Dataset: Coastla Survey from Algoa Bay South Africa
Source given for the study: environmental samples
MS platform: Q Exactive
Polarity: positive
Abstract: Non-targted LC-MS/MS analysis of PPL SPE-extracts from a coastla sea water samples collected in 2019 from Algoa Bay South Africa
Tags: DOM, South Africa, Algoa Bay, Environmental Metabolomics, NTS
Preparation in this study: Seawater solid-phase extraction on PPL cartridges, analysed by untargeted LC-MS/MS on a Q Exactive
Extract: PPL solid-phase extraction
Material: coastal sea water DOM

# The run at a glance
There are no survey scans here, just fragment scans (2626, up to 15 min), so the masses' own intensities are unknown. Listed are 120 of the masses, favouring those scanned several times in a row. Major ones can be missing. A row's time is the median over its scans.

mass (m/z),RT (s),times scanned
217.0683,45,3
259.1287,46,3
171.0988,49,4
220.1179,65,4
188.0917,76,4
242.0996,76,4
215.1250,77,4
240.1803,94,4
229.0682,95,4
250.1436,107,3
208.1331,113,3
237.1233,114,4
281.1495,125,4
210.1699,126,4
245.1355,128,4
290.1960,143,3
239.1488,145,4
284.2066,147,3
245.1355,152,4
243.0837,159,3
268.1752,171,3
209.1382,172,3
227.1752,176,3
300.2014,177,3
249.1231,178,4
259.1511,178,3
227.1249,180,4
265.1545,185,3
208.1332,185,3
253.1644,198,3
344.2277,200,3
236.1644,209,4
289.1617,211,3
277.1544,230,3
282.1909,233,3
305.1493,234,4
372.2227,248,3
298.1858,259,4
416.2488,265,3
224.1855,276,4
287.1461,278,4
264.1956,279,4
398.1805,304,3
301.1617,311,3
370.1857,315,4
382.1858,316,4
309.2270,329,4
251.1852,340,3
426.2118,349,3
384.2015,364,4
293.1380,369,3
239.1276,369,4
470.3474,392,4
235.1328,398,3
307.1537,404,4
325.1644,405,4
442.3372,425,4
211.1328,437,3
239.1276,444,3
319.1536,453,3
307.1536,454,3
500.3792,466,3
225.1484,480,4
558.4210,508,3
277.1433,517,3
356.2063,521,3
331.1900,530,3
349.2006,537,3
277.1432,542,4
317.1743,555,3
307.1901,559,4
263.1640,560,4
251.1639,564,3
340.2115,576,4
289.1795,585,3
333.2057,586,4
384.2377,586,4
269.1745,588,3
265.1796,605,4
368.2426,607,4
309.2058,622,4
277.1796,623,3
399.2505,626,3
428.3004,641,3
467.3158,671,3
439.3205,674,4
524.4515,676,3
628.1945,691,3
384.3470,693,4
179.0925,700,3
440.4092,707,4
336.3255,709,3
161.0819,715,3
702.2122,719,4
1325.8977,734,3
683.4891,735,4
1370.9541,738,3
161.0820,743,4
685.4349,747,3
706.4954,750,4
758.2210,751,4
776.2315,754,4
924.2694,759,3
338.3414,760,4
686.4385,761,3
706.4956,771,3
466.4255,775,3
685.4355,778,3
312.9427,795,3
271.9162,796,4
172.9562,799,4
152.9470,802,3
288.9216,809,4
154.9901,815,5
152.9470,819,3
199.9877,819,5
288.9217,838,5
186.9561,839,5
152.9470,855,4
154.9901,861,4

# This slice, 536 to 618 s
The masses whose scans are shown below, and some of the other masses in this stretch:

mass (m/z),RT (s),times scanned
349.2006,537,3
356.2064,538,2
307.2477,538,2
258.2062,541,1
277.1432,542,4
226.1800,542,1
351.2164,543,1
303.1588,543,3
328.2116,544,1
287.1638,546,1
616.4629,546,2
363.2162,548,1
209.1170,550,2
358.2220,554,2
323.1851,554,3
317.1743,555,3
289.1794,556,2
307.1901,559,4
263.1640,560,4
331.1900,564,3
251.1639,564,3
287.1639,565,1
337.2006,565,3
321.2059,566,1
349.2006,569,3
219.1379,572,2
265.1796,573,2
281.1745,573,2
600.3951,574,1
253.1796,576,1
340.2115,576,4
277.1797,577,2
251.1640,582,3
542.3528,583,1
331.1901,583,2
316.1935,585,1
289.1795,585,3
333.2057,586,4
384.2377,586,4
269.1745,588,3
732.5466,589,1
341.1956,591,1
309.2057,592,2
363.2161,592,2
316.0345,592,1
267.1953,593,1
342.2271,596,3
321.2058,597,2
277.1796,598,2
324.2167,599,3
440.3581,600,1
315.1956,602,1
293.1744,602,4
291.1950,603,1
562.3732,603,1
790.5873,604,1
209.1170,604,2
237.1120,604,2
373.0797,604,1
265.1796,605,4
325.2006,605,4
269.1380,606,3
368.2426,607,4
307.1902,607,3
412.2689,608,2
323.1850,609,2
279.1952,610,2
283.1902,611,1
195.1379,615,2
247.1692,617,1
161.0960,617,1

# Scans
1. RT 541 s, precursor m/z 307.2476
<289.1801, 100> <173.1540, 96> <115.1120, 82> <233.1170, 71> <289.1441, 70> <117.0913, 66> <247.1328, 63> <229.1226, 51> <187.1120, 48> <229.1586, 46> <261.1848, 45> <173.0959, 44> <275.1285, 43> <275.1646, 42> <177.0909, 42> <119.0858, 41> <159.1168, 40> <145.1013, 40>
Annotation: Composition C16H35O5+; not identified further. This ion alone may not settle the call.

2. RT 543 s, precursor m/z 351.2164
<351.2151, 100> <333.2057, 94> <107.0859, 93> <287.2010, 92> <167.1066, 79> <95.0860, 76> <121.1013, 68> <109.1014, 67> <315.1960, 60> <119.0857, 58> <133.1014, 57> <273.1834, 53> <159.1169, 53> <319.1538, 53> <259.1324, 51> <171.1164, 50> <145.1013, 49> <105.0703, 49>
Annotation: Composition C20H31O5+; not identified further. This scan alone may not settle the call.
Fragment ions: 95.0860 = C7H11+; 105.0703 = C8H9+; 107.0859 = C8H11+; 109.1014 = C8H13+; 119.0857 = C9H11+; 121.1013 = C9H13+; 145.1013 = C11H13+; 159.1169 = C12H15+; 167.1066 = C10H15O2+; 171.1164 = C13H15+; 287.2010 = C19H27O2+ (loss of CH2O2 + H2O); 315.1960 = C20H27O3+ (loss of 2 H2O); 333.2057 = C20H29O4+ (loss of H2O); 351.2151 = precursor

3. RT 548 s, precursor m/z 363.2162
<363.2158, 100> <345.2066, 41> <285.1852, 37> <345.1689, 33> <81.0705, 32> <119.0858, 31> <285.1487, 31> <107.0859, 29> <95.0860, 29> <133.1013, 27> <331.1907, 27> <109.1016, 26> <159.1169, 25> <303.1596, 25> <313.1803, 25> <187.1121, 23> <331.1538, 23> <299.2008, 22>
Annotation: Ion C21H31O5+, likely [M+H]+ of C21H30O5; structure open.
Fragment ions: 81.0705 = C6H9+; 95.0860 = C7H11+; 107.0859 = C8H11+; 109.1016 = C8H13+; 119.0858 = C9H11+; 159.1169 = C12H15+; 187.1121 = C13H15O+; 285.1487 = C18H21O3+; 285.1852 = C19H25O2+ (loss of C2H6O3); 299.2008 = C20H27O2+ (loss of CH2O2 + H2O); 303.1596 = C18H23O4+ (loss of C3H8O); 313.1803 = C20H25O3+; 331.1907 = C20H27O4+ (loss of CH4O); 345.2066 = C21H29O4+ (loss of H2O); 363.2158 = precursor
Possible structures for C21H30O5 [M+H]+ (probability): COC1CC2C3(C)CCC(OC3=O)C2(C)C23CCC(C(C)C)(C=C12)OO3 0.04; ludongnin G, COC1OCC2(C)CCCC3(COC(=O)C45CC(CCC43)C(C)C5=O)C12 0.04; 17,21-dihydroxy-5beta-pregnane-3,11,20-trione, CC12CCC(=O)CC1CCC1C2C(=O)CC2(C)C1CCC2(O)C(=O)CO 0.03; none of these 0.89

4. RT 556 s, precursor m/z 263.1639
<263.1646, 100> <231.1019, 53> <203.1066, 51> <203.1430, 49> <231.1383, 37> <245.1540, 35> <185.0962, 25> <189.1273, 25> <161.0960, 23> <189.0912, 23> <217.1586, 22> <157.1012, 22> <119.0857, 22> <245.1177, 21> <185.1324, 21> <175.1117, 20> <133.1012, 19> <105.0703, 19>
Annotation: Composition C16H23O3+; not identified further.
Fragment ions: 105.0703 = C8H9+; 119.0857 = C9H11+; 157.1012 = C12H13+; 161.0960 = C11H13O+; 175.1117 = C12H15O+ (loss of C4H8O2); 185.0962 = C13H13O+; 185.1324 = C14H17+ (loss of C2H6O3); 189.0912 = C12H13O2+ (loss of C4H10O); 189.1273 = C13H17O+ (loss of C3H6O2); 203.1066 = C13H15O2+ (loss of C3H8O); 203.1430 = C14H19O+ (loss of C2H4O2); 217.1586 = C15H21O+ (loss of CH2O2); 231.1383 = C15H19O2+ (loss of CH4O); 245.1540 = C16H21O2+ (loss of H2O); 263.1646 = precursor

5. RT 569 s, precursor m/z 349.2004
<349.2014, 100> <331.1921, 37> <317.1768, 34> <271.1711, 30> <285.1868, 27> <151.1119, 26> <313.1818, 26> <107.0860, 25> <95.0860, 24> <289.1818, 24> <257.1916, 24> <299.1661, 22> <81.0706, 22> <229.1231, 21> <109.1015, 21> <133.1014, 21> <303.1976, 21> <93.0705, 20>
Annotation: Ion C20H29O5+, likely [M+H]+ of C20H28O5; structure open.
Fragment ions: 81.0706 = C6H9+; 93.0705 = C7H9+; 95.0860 = C7H11+; 107.0860 = C8H11+; 109.1015 = C8H13+; 151.1119 = C10H15O+; 229.1231 = C15H17O2+; 349.2014 = precursor

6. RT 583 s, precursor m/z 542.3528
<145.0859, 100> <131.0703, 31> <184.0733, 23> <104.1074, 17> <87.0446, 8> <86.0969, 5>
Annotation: Ion C25H52NO11+, likely [M+NH4]+ of C25H48O11; structure open. This scan alone may not settle the call.
Fragment ions: 87.0446 = C4H7O2+; 131.0703 = C6H11O3+; 145.0859 = C7H13O3+

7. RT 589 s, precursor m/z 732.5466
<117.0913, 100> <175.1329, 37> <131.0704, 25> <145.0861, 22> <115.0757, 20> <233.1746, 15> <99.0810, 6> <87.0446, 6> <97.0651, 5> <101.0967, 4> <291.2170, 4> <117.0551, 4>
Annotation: Tentatively PPG (12), CC(O)COC(C)COC(C)COC(C)COC(C)COC(C)COC(C)COC(C)COC(C)COC(C)COC(C)COC(C)CO (C36H74O13, [M+NH4]+).
Fragment ions: 87.0446 = C4H7O2+; 97.0651 = C6H9O+; 99.0810 = C6H11O+; 101.0967 = C6H13O+; 115.0757 = C6H11O2+; 117.0551 = C5H9O3+; 117.0913 = C6H13O2+; 131.0704 = C6H11O3+; 145.0861 = C7H13O3+; 175.1329 = C9H19O3+; 233.1746 = C12H25O4+; 291.2170 = C15H31O5+
Possible structures for C36H74O13 [M+NH4]+ (probability): PPG (12), CC(O)COC(C)COC(C)COC(C)COC(C)COC(C)COC(C)COC(C)COC(C)COC(C)COC(C)COC(C)CO 0.66; OCCCOCCCOCCCOCCCOCCCOCCCOCCCOCCCOCCCOCCCOCCCOCCCO 0.05; none of these 0.29

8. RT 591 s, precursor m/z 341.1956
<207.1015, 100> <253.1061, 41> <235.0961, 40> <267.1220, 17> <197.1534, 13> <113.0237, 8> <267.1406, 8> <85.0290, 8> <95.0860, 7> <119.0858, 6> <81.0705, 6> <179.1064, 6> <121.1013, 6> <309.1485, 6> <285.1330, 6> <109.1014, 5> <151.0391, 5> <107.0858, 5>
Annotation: Ion C18H29O6+, likely [M+H]+ of C18H28O6; structure open.
Fragment ions: 81.0705 = C6H9+; 85.0290 = C4H5O2+; 95.0860 = C7H11+; 107.0858 = C8H11+; 109.1014 = C8H13+; 113.0237 = C5H5O3+; 119.0858 = C9H11+; 121.1013 = C9H13+; 151.0391 = C8H7O3+; 179.1064 = C11H15O2+; 197.1534 = C12H21O2+; 207.1015 = C12H15O3+; 267.1220 = C14H19O5+ (loss of C4H10O); 285.1330 = C14H21O6+ (loss of C4H8)

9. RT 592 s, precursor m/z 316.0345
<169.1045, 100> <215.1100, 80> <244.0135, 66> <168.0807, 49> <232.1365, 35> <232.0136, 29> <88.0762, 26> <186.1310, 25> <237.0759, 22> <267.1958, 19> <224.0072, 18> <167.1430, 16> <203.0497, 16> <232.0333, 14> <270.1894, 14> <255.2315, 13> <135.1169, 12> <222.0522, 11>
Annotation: Composition C14H10ClF3NO2+; not identified further. Much of the strong signal is not assigned to this ion.

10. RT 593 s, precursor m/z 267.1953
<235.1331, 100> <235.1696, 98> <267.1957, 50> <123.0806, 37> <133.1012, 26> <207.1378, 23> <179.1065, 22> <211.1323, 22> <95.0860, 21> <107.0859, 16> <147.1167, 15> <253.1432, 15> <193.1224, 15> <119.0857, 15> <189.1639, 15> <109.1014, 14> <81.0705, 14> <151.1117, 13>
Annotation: Composition C16H27O3+; not identified further.
Fragment ions: 81.0705 = C6H9+; 95.0860 = C7H11+; 107.0859 = C8H11+; 109.1014 = C8H13+; 119.0857 = C9H11+; 123.0806 = C8H11O+; 147.1167 = C11H15+; 151.1117 = C10H15O+; 179.1065 = C11H15O2+ (loss of C5H12O); 189.1639 = C14H21+ (loss of C2H6O3); 193.1224 = C12H17O2+ (loss of C4H10O); 207.1378 = C13H19O2+ (loss of C3H8O); 211.1323 = C12H19O3+ (loss of C4H8); 235.1696 = C15H23O2+ (loss of CH4O); 267.1957 = precursor

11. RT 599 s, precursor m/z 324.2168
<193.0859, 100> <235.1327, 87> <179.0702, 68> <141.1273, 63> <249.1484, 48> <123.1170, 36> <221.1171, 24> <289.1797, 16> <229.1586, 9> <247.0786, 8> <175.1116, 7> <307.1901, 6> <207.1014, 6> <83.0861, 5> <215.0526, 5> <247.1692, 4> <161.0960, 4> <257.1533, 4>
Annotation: Composition C18H30NO4+; not identified further.
Fragment ions: 83.0861 = C6H11+; 123.1170 = C9H15+; 141.1273 = C9H17O+; 161.0960 = C11H13O+; 175.1116 = C12H15O+; 179.0702 = C10H11O3+; 193.0859 = C11H13O3+; 207.1014 = C12H15O3+; 221.1171 = C13H17O3+; 229.1586 = C16H21O+; 235.1327 = C14H19O3+ (loss of C4H11NO); 247.1692 = C16H23O2+ (loss of C2H7NO2); 249.1484 = C15H21O3+ (loss of C3H9NO); 257.1533 = C17H21O2+; 289.1797 = C18H25O3+ (loss of H2O + NH3); 307.1901 = C18H27O4+ (loss of NH3)

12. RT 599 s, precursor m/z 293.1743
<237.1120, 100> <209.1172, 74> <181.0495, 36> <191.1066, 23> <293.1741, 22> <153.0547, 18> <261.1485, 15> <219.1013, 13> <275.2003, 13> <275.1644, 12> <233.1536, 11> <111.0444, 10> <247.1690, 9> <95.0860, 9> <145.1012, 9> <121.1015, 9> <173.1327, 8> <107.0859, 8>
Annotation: Composition C17H25O4+; not identified further.
Fragment ions: 95.0860 = C7H11+; 107.0859 = C8H11+; 111.0444 = C6H7O2+; 121.1015 = C9H13+; 145.1012 = C11H13+; 153.0547 = C8H9O3+; 173.1327 = C13H17+; 181.0495 = C9H9O4+; 191.1066 = C12H15O2+; 209.1172 = C12H17O3+ (loss of C5H8O); 219.1013 = C13H15O3+ (loss of C4H10O); 233.1536 = C15H21O2+ (loss of C2H4O2); 237.1120 = C13H17O4+ (loss of C4H8); 247.1690 = C16H23O2+ (loss of CH2O2); 261.1485 = C16H21O3+ (loss of CH4O); 275.1644 = C17H23O3+ (loss of H2O); 293.1741 = precursor

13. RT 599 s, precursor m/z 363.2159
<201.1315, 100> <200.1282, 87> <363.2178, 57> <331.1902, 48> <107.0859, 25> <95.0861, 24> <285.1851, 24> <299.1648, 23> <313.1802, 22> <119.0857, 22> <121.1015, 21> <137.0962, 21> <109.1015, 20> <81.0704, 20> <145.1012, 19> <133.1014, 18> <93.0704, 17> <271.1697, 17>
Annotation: Composition C21H31O5+; not identified further.
Fragment ions: 81.0704 = C6H9+; 93.0704 = C7H9+; 95.0861 = C7H11+; 107.0859 = C8H11+; 109.1015 = C8H13+; 119.0857 = C9H11+; 121.1015 = C9H13+; 137.0962 = C9H13O+; 145.1012 = C11H13+; 271.1697 = C18H23O2+ (loss of C3H8O3); 285.1851 = C19H25O2+ (loss of C2H6O3); 299.1648 = C19H23O3+; 313.1802 = C20H25O3+; 331.1902 = C20H27O4+ (loss of CH4O); 363.2178 = precursor

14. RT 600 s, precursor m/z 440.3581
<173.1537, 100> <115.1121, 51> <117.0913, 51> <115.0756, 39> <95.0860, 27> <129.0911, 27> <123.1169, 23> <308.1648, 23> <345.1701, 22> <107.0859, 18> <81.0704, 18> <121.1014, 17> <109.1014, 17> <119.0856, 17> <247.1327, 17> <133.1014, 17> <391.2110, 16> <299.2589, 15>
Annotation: By mass alone: 173.1537 C10H21O2+, 129.0911 C7H13O2+, 123.1169 C9H15+, 121.1014 C9H13+, 119.0856 C9H11+, 117.0913 C6H13O2+, 115.1121 C7H15O+, 115.0756 C6H11O2+, 109.1014 C8H13+, 107.0859 C8H11+, 95.0860 C7H11+, 81.0704 C6H9+. No formula scored well. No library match.

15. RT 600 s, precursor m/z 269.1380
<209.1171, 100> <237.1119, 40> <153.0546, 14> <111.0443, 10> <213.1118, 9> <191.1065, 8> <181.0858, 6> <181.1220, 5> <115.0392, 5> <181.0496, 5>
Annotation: Composition C14H21O5+; not identified further.
Fragment ions: 111.0443 = C6H7O2+; 115.0392 = C5H7O3+; 153.0546 = C8H9O3+; 181.0496 = C9H9O4+ (loss of C5H12O); 181.0858 = C10H13O3+ (loss of C4H8O2); 181.1220 = C11H17O2+ (loss of C3H4O3); 191.1065 = C12H15O2+ (loss of C2H6O3); 209.1171 = C12H17O3+ (loss of C2H4O2); 213.1118 = C11H17O4+ (loss of C3H4O); 237.1119 = C13H17O4+ (loss of CH4O)

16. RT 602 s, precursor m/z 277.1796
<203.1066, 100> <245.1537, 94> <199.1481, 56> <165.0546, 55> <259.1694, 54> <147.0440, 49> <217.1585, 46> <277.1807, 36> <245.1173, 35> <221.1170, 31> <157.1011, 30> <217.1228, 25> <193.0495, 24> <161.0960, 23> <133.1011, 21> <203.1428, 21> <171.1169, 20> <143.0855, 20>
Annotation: Composition C17H25O3+; not identified further.
Fragment ions: 143.0855 = C11H11+; 147.0440 = C9H7O2+; 157.1011 = C12H13+; 161.0960 = C11H13O+; 165.0546 = C9H9O3+; 171.1169 = C13H15+; 199.1481 = C15H19+ (loss of C2H6O3); 203.1066 = C13H15O2+ (loss of C4H10O); 203.1428 = C14H19O+ (loss of C3H6O2); 217.1228 = C14H17O2+ (loss of C3H8O); 217.1585 = C15H21O+ (loss of C2H4O2); 221.1170 = C13H17O3+ (loss of C4H8); 245.1537 = C16H21O2+ (loss of CH4O); 259.1694 = C17H23O2+ (loss of H2O); 277.1807 = precursor

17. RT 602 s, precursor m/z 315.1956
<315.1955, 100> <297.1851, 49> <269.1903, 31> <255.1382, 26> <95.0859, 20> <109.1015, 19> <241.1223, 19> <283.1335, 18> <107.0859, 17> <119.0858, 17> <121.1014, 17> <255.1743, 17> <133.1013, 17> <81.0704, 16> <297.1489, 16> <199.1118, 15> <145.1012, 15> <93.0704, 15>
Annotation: Composition C20H27O3+; not identified further.
Fragment ions: 81.0704 = C6H9+; 93.0704 = C7H9+; 95.0859 = C7H11+; 107.0859 = C8H11+; 109.1015 = C8H13+; 119.0858 = C9H11+; 121.1014 = C9H13+; 145.1012 = C11H13+; 199.1118 = C14H15O+; 241.1223 = C16H17O2+ (loss of C4H10O); 255.1382 = C17H19O2+ (loss of C3H8O); 255.1743 = C18H23O+ (loss of C2H4O2); 269.1903 = C19H25O+ (loss of CH2O2); 297.1851 = C20H25O2+ (loss of H2O); 315.1955 = precursor

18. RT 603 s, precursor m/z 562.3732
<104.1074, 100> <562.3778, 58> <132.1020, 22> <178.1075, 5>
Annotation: Tentative formulas, best first: C32H52NO7+, score 0.84. Assuming C32H52NO7+: peaks explained: 178.1075 C7H16NO4+, 132.1020 C6H14NO2+, 104.1074 C5H14NO+. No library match.

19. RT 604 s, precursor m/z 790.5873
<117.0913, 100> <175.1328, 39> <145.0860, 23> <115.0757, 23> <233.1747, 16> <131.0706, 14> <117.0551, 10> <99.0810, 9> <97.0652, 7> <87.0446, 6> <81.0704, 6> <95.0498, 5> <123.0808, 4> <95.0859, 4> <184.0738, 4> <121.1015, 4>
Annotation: [M+NH4]+ of C39H80O14, probably CC(O)COC(C)COC(C)COC(C)COC(C)COC(C)COC(C)COC(C)COC(C)COC(C)COC(C)COC(C)COC(C)CO. Likely class: Organooxygen compounds.
Fragment ions: 81.0704 = C6H9+; 87.0446 = C4H7O2+; 95.0498 = C6H7O+; 95.0859 = C7H11+; 97.0652 = C6H9O+; 99.0810 = C6H11O+; 115.0757 = C6H11O2+; 117.0551 = C5H9O3+; 117.0913 = C6H13O2+; 121.1015 = C9H13+; 123.0808 = C8H11O+; 131.0706 = C6H11O3+; 145.0860 = C7H13O3+; 175.1328 = C9H19O3+; 233.1747 = C12H25O4+
Possible structures for C39H80O14 [M+NH4]+ (probability): CC(O)COC(C)COC(C)COC(C)COC(C)COC(C)COC(C)COC(C)COC(C)COC(C)COC(C)COC(C)COC(C)CO 0.72; none of these 0.28

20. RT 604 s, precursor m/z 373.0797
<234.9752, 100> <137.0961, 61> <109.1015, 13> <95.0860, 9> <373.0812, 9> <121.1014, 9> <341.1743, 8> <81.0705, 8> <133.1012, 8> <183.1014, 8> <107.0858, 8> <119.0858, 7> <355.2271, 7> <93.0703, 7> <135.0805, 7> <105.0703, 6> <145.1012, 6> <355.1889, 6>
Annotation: By mass alone: 145.1012 C11H13+, 137.0961 C9H13O+, 135.0805 C9H11O+, 121.1014 C9H13+, 119.0858 C9H11+, 109.1015 C8H13+, 107.0858 C8H11+, 105.0703 C8H9+, 95.0860 C7H11+, 93.0703 C7H9+. Tentative formulas, best first: C15H18ClN2O7+, score 0.17; C20H22BrO2+, score 0.12. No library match.

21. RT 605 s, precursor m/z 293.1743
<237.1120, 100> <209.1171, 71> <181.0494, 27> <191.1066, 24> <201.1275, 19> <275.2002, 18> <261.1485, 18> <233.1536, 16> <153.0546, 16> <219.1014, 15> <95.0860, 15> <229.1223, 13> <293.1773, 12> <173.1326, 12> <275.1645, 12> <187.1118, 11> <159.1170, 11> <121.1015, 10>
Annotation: Composition C17H25O4+; not identified further.
Fragment ions: 95.0860 = C7H11+; 121.1015 = C9H13+; 153.0546 = C8H9O3+; 159.1170 = C12H15+; 173.1326 = C13H17+; 181.0494 = C9H9O4+; 187.1118 = C13H15O+; 191.1066 = C12H15O2+; 201.1275 = C14H17O+ (loss of C3H8O3); 209.1171 = C12H17O3+ (loss of C5H8O); 219.1014 = C13H15O3+ (loss of C4H10O); 229.1223 = C15H17O2+; 233.1536 = C15H21O2+ (loss of C2H4O2); 237.1120 = C13H17O4+ (loss of C4H8); 261.1485 = C16H21O3+ (loss of CH4O); 275.1645 = C17H23O3+ (loss of H2O); 293.1773 = precursor

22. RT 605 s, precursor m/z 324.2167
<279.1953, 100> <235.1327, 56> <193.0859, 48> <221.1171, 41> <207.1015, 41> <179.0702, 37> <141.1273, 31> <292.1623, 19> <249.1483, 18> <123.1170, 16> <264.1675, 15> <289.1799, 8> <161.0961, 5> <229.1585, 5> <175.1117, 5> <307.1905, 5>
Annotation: Composition C18H30NO4+; not identified further.
Fragment ions: 123.1170 = C9H15+; 141.1273 = C9H17O+; 161.0961 = C11H13O+; 175.1117 = C12H15O+; 179.0702 = C10H11O3+; 193.0859 = C11H13O3+; 207.1015 = C12H15O3+; 221.1171 = C13H17O3+; 229.1585 = C16H21O+; 235.1327 = C14H19O3+ (loss of C4H11NO); 249.1483 = C15H21O3+ (loss of C3H9NO); 279.1953 = C17H27O3+ (loss of CH3NO); 289.1799 = C18H25O3+ (loss of H2O + NH3); 307.1905 = C18H27O4+ (loss of NH3)

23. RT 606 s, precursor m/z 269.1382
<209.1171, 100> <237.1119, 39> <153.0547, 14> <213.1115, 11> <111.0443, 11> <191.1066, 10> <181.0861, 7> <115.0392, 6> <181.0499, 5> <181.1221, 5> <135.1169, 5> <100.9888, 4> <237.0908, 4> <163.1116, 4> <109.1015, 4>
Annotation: Composition C14H21O5+; not identified further.
Fragment ions: 109.1015 = C8H13+; 111.0443 = C6H7O2+; 115.0392 = C5H7O3+; 135.1169 = C10H15+; 153.0547 = C8H9O3+; 163.1116 = C11H15O+; 181.0499 = C9H9O4+ (loss of C5H12O); 181.0861 = C10H13O3+ (loss of C4H8O2); 181.1221 = C11H17O2+ (loss of C3H4O3); 191.1066 = C12H15O2+ (loss of C2H6O3); 209.1171 = C12H17O3+ (loss of C2H4O2); 213.1115 = C11H17O4+ (loss of C3H4O); 237.1119 = C13H17O4+ (loss of CH4O)

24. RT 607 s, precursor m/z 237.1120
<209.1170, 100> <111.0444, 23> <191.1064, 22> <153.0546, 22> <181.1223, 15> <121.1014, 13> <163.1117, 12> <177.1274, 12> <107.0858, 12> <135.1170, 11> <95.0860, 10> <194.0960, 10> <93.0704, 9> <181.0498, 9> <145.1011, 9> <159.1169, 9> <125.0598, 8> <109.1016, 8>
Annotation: Composition C13H17O4+; not identified further.
Fragment ions: 93.0704 = C7H9+; 95.0860 = C7H11+; 107.0858 = C8H11+; 109.1016 = C8H13+; 111.0444 = C6H7O2+; 121.1014 = C9H13+; 125.0598 = C7H9O2+; 135.1170 = C10H15+; 145.1011 = C11H13+ (loss of C2H4O4); 153.0546 = C8H9O3+ (loss of C5H8O); 159.1169 = C12H15+ (loss of CH2O4); 163.1117 = C11H15O+ (loss of C2H2O3); 181.0498 = C9H9O4+ (loss of C4H8); 181.1223 = C11H17O2+ (loss of C2O2); 191.1064 = C12H15O2+ (loss of CH2O2); 209.1170 = C12H17O3+ (loss of CO)

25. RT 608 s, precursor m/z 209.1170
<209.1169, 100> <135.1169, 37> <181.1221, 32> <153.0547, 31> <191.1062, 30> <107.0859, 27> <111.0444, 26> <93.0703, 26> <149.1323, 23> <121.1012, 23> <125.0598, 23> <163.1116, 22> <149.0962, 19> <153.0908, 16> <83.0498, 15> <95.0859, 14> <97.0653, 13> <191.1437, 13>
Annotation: Composition C12H17O3+; not identified further.
Fragment ions: 83.0498 = C5H7O+; 93.0703 = C7H9+; 95.0859 = C7H11+; 97.0653 = C6H9O+; 107.0859 = C8H11+; 111.0444 = C6H7O2+ (loss of C6H10O); 121.1012 = C9H13+ (loss of C3H4O3); 125.0598 = C7H9O2+ (loss of C5H8O); 135.1169 = C10H15+ (loss of C2H2O3); 149.0962 = C10H13O+ (loss of C2H4O2); 153.0547 = C8H9O3+ (loss of C4H8); 153.0908 = C9H13O2+ (loss of C3H4O); 163.1116 = C11H15O+ (loss of CH2O2); 181.1221 = C11H17O2+ (loss of CO); 191.1062 = C12H15O2+ (loss of H2O); 209.1169 = precursor

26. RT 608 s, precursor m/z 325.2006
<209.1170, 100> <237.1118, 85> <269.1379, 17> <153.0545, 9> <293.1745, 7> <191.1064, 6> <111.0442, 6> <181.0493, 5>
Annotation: Ion C18H29O5+, likely [M+H]+ of C18H28O5; structure open.
Fragment ions: 111.0442 = C6H7O2+; 153.0545 = C8H9O3+; 181.0493 = C9H9O4+; 191.1064 = C12H15O2+; 209.1170 = C12H17O3+; 237.1118 = C13H17O4+ (loss of C5H12O); 269.1379 = C14H21O5+ (loss of C4H8); 293.1745 = C17H25O4+ (loss of CH4O)

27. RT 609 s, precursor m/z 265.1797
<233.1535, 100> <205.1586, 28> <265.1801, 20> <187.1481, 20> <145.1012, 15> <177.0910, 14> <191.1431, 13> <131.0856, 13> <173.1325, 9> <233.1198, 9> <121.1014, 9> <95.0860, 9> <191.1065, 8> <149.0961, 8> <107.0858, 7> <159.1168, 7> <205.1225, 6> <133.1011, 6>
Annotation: Composition C16H25O3+; not identified further.
Fragment ions: 95.0860 = C7H11+; 107.0858 = C8H11+; 121.1014 = C9H13+; 131.0856 = C10H11+; 145.1012 = C11H13+; 149.0961 = C10H13O+; 159.1168 = C12H15+; 173.1325 = C13H17+ (loss of C3H8O3); 177.0910 = C11H13O2+ (loss of C5H12O); 187.1481 = C14H19+ (loss of C2H6O3); 191.1065 = C12H15O2+ (loss of C4H10O); 191.1431 = C13H19O+ (loss of C3H6O2); 205.1225 = C13H17O2+ (loss of C3H8O); 205.1586 = C14H21O+ (loss of C2H4O2); 233.1535 = C15H21O2+ (loss of CH4O); 265.1801 = precursor

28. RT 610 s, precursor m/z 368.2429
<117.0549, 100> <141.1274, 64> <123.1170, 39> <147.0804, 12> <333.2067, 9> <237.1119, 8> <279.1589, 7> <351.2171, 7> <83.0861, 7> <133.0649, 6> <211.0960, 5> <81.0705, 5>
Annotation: Ion C20H34NO5+, likely [M+NH4]+ of C20H30O5; structure open.
Fragment ions: 81.0705 = C6H9+; 83.0861 = C6H11+; 117.0549 = C5H9O3+; 123.1170 = C9H15+; 133.0649 = C9H9O+; 141.1274 = C9H17O+; 147.0804 = C10H11O+; 211.0960 = C11H15O4+; 237.1119 = C13H17O4+; 279.1589 = C16H23O4+ (loss of C4H11NO); 333.2067 = C20H29O4+ (loss of H2O + NH3); 351.2171 = C20H31O5+ (loss of NH3)

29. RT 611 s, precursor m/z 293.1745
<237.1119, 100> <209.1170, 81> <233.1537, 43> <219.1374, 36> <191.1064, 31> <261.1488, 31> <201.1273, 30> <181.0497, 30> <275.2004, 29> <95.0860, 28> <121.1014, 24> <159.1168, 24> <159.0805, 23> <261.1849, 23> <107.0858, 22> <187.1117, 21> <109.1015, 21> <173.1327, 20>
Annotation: Composition C17H25O4+; not identified further.
Fragment ions: 95.0860 = C7H11+; 107.0858 = C8H11+; 109.1015 = C8H13+; 121.1014 = C9H13+; 159.0805 = C11H11O+; 159.1168 = C12H15+; 173.1327 = C13H17+; 181.0497 = C9H9O4+; 187.1117 = C13H15O+; 191.1064 = C12H15O2+; 201.1273 = C14H17O+ (loss of C3H8O3); 209.1170 = C12H17O3+ (loss of C5H8O); 219.1374 = C14H19O2+ (loss of C3H6O2); 233.1537 = C15H21O2+ (loss of C2H4O2); 237.1119 = C13H17O4+ (loss of C4H8); 261.1488 = C16H21O3+ (loss of CH4O)

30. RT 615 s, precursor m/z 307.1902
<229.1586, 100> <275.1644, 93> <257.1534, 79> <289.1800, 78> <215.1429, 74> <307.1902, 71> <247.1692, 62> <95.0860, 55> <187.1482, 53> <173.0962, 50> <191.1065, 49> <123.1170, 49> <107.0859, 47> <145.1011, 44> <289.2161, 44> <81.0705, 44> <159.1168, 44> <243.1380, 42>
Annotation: Composition C18H27O4+; not identified further.
Fragment ions: 81.0705 = C6H9+; 95.0860 = C7H11+; 107.0859 = C8H11+; 123.1170 = C9H15+; 145.1011 = C11H13+; 159.1168 = C12H15+; 173.0962 = C12H13O+; 187.1482 = C14H19+; 191.1065 = C12H15O2+; 215.1429 = C15H19O+ (loss of C3H8O3); 229.1586 = C16H21O+ (loss of C2H6O3); 243.1380 = C16H19O2+; 247.1692 = C16H23O2+ (loss of C2H4O2); 257.1534 = C17H21O2+; 275.1644 = C17H23O3+ (loss of CH4O); 289.1800 = C18H25O3+ (loss of H2O); 307.1902 = precursor

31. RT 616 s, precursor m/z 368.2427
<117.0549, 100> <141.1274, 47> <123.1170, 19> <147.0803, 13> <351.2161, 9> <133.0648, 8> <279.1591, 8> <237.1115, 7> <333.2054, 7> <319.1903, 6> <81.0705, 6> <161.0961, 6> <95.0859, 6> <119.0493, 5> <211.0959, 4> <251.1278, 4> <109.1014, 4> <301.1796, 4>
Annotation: Ion C20H34NO5+, likely [M+NH4]+ of C20H30O5; structure open.
Fragment ions: 81.0705 = C6H9+; 95.0859 = C7H11+; 109.1014 = C8H13+; 117.0549 = C5H9O3+; 119.0493 = C8H7O+; 123.1170 = C9H15+; 133.0648 = C9H9O+; 141.1274 = C9H17O+; 147.0803 = C10H11O+; 161.0961 = C11H13O+; 211.0959 = C11H15O4+; 237.1115 = C13H17O4+; 251.1278 = C14H19O4+; 279.1591 = C16H23O4+ (loss of C4H11NO); 301.1796 = C19H25O3+; 319.1903 = C19H27O4+; 333.2054 = C20H29O4+ (loss of H2O + NH3); 351.2161 = C20H31O5+ (loss of NH3)

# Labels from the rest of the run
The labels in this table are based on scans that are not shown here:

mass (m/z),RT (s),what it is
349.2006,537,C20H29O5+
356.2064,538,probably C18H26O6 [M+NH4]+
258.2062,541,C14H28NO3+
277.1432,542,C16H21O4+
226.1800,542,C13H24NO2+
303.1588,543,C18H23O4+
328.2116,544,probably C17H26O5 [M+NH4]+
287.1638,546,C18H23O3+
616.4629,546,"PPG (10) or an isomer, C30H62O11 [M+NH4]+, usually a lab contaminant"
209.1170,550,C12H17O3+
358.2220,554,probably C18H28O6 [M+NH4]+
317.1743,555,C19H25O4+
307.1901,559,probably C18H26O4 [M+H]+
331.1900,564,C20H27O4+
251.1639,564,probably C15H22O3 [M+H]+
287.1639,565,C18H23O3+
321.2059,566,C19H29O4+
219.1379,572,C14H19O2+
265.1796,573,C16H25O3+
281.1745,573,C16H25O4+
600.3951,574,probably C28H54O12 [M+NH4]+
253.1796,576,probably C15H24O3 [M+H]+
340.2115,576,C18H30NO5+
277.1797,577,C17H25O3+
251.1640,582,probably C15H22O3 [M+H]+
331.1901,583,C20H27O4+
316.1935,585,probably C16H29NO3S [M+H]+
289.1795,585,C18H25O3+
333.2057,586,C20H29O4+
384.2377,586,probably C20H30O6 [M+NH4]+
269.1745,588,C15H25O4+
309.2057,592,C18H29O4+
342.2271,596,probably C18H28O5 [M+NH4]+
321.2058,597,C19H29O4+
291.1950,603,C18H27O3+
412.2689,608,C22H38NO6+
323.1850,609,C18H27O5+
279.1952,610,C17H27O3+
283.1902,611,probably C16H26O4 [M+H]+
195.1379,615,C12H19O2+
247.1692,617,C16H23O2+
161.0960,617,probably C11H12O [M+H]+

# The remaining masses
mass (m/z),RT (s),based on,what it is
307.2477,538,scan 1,probably C16H35O5+
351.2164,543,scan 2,probably C20H31O5+
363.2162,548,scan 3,probably C21H30O5 [M+H]+
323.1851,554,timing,probably [M+H-H2O]+ of the molecule that gives 358.2220 (C18H28O6)
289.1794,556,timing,probably [M+H-H2O]+ of the molecule that gives 307.1901 (C18H26O4)
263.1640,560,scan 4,C16H23O3+
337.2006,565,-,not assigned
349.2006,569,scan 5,probably C20H28O5 [M+H]+
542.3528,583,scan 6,probably C25H48O11 [M+NH4]+
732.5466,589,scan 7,"tentatively PPG (12), C36H74O13 [M+NH4]+, usually a lab contaminant"
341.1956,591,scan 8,probably C18H28O6 [M+H]+
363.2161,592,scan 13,C21H31O5+
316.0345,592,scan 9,probably C14H10ClF3NO2+ (the spectrum may be mixed)
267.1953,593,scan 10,C16H27O3+
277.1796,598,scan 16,C17H25O3+
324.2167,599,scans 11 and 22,C18H30NO4+
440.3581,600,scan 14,not assigned
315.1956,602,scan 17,C20H27O3+
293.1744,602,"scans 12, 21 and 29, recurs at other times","C17H25O4+ (perhaps background, or a peak's tail)"
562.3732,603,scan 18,not assigned
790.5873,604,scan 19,"likely CC(O)COC(C)COC(C)COC(C)COC(C)COC(C)COC(C)COC(C)COC(C)COC(C)COC(C)COC(C)COC(C)CO, C39H80O14 [M+NH4]+, usually a lab contaminant"
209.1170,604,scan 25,C12H17O3+
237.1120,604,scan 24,C13H17O4+
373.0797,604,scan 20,not assigned
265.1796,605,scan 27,C16H25O3+
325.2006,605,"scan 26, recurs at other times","probably C18H28O5 [M+H]+ (perhaps background, or a peak's tail)"
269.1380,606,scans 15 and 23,C14H21O5+
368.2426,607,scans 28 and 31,probably C20H30O5 [M+NH4]+
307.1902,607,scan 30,C18H27O4+

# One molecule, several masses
- At 554 s, 2 masses probably come from one molecule, C18H28O6: 358.2220 [M+NH4]+ and 323.1851 [M+H-H2O]+.
- At 559 s, 2 masses probably come from one molecule, C18H26O4: 307.1901 [M+H]+ and 289.1794 [M+H-H2O]+.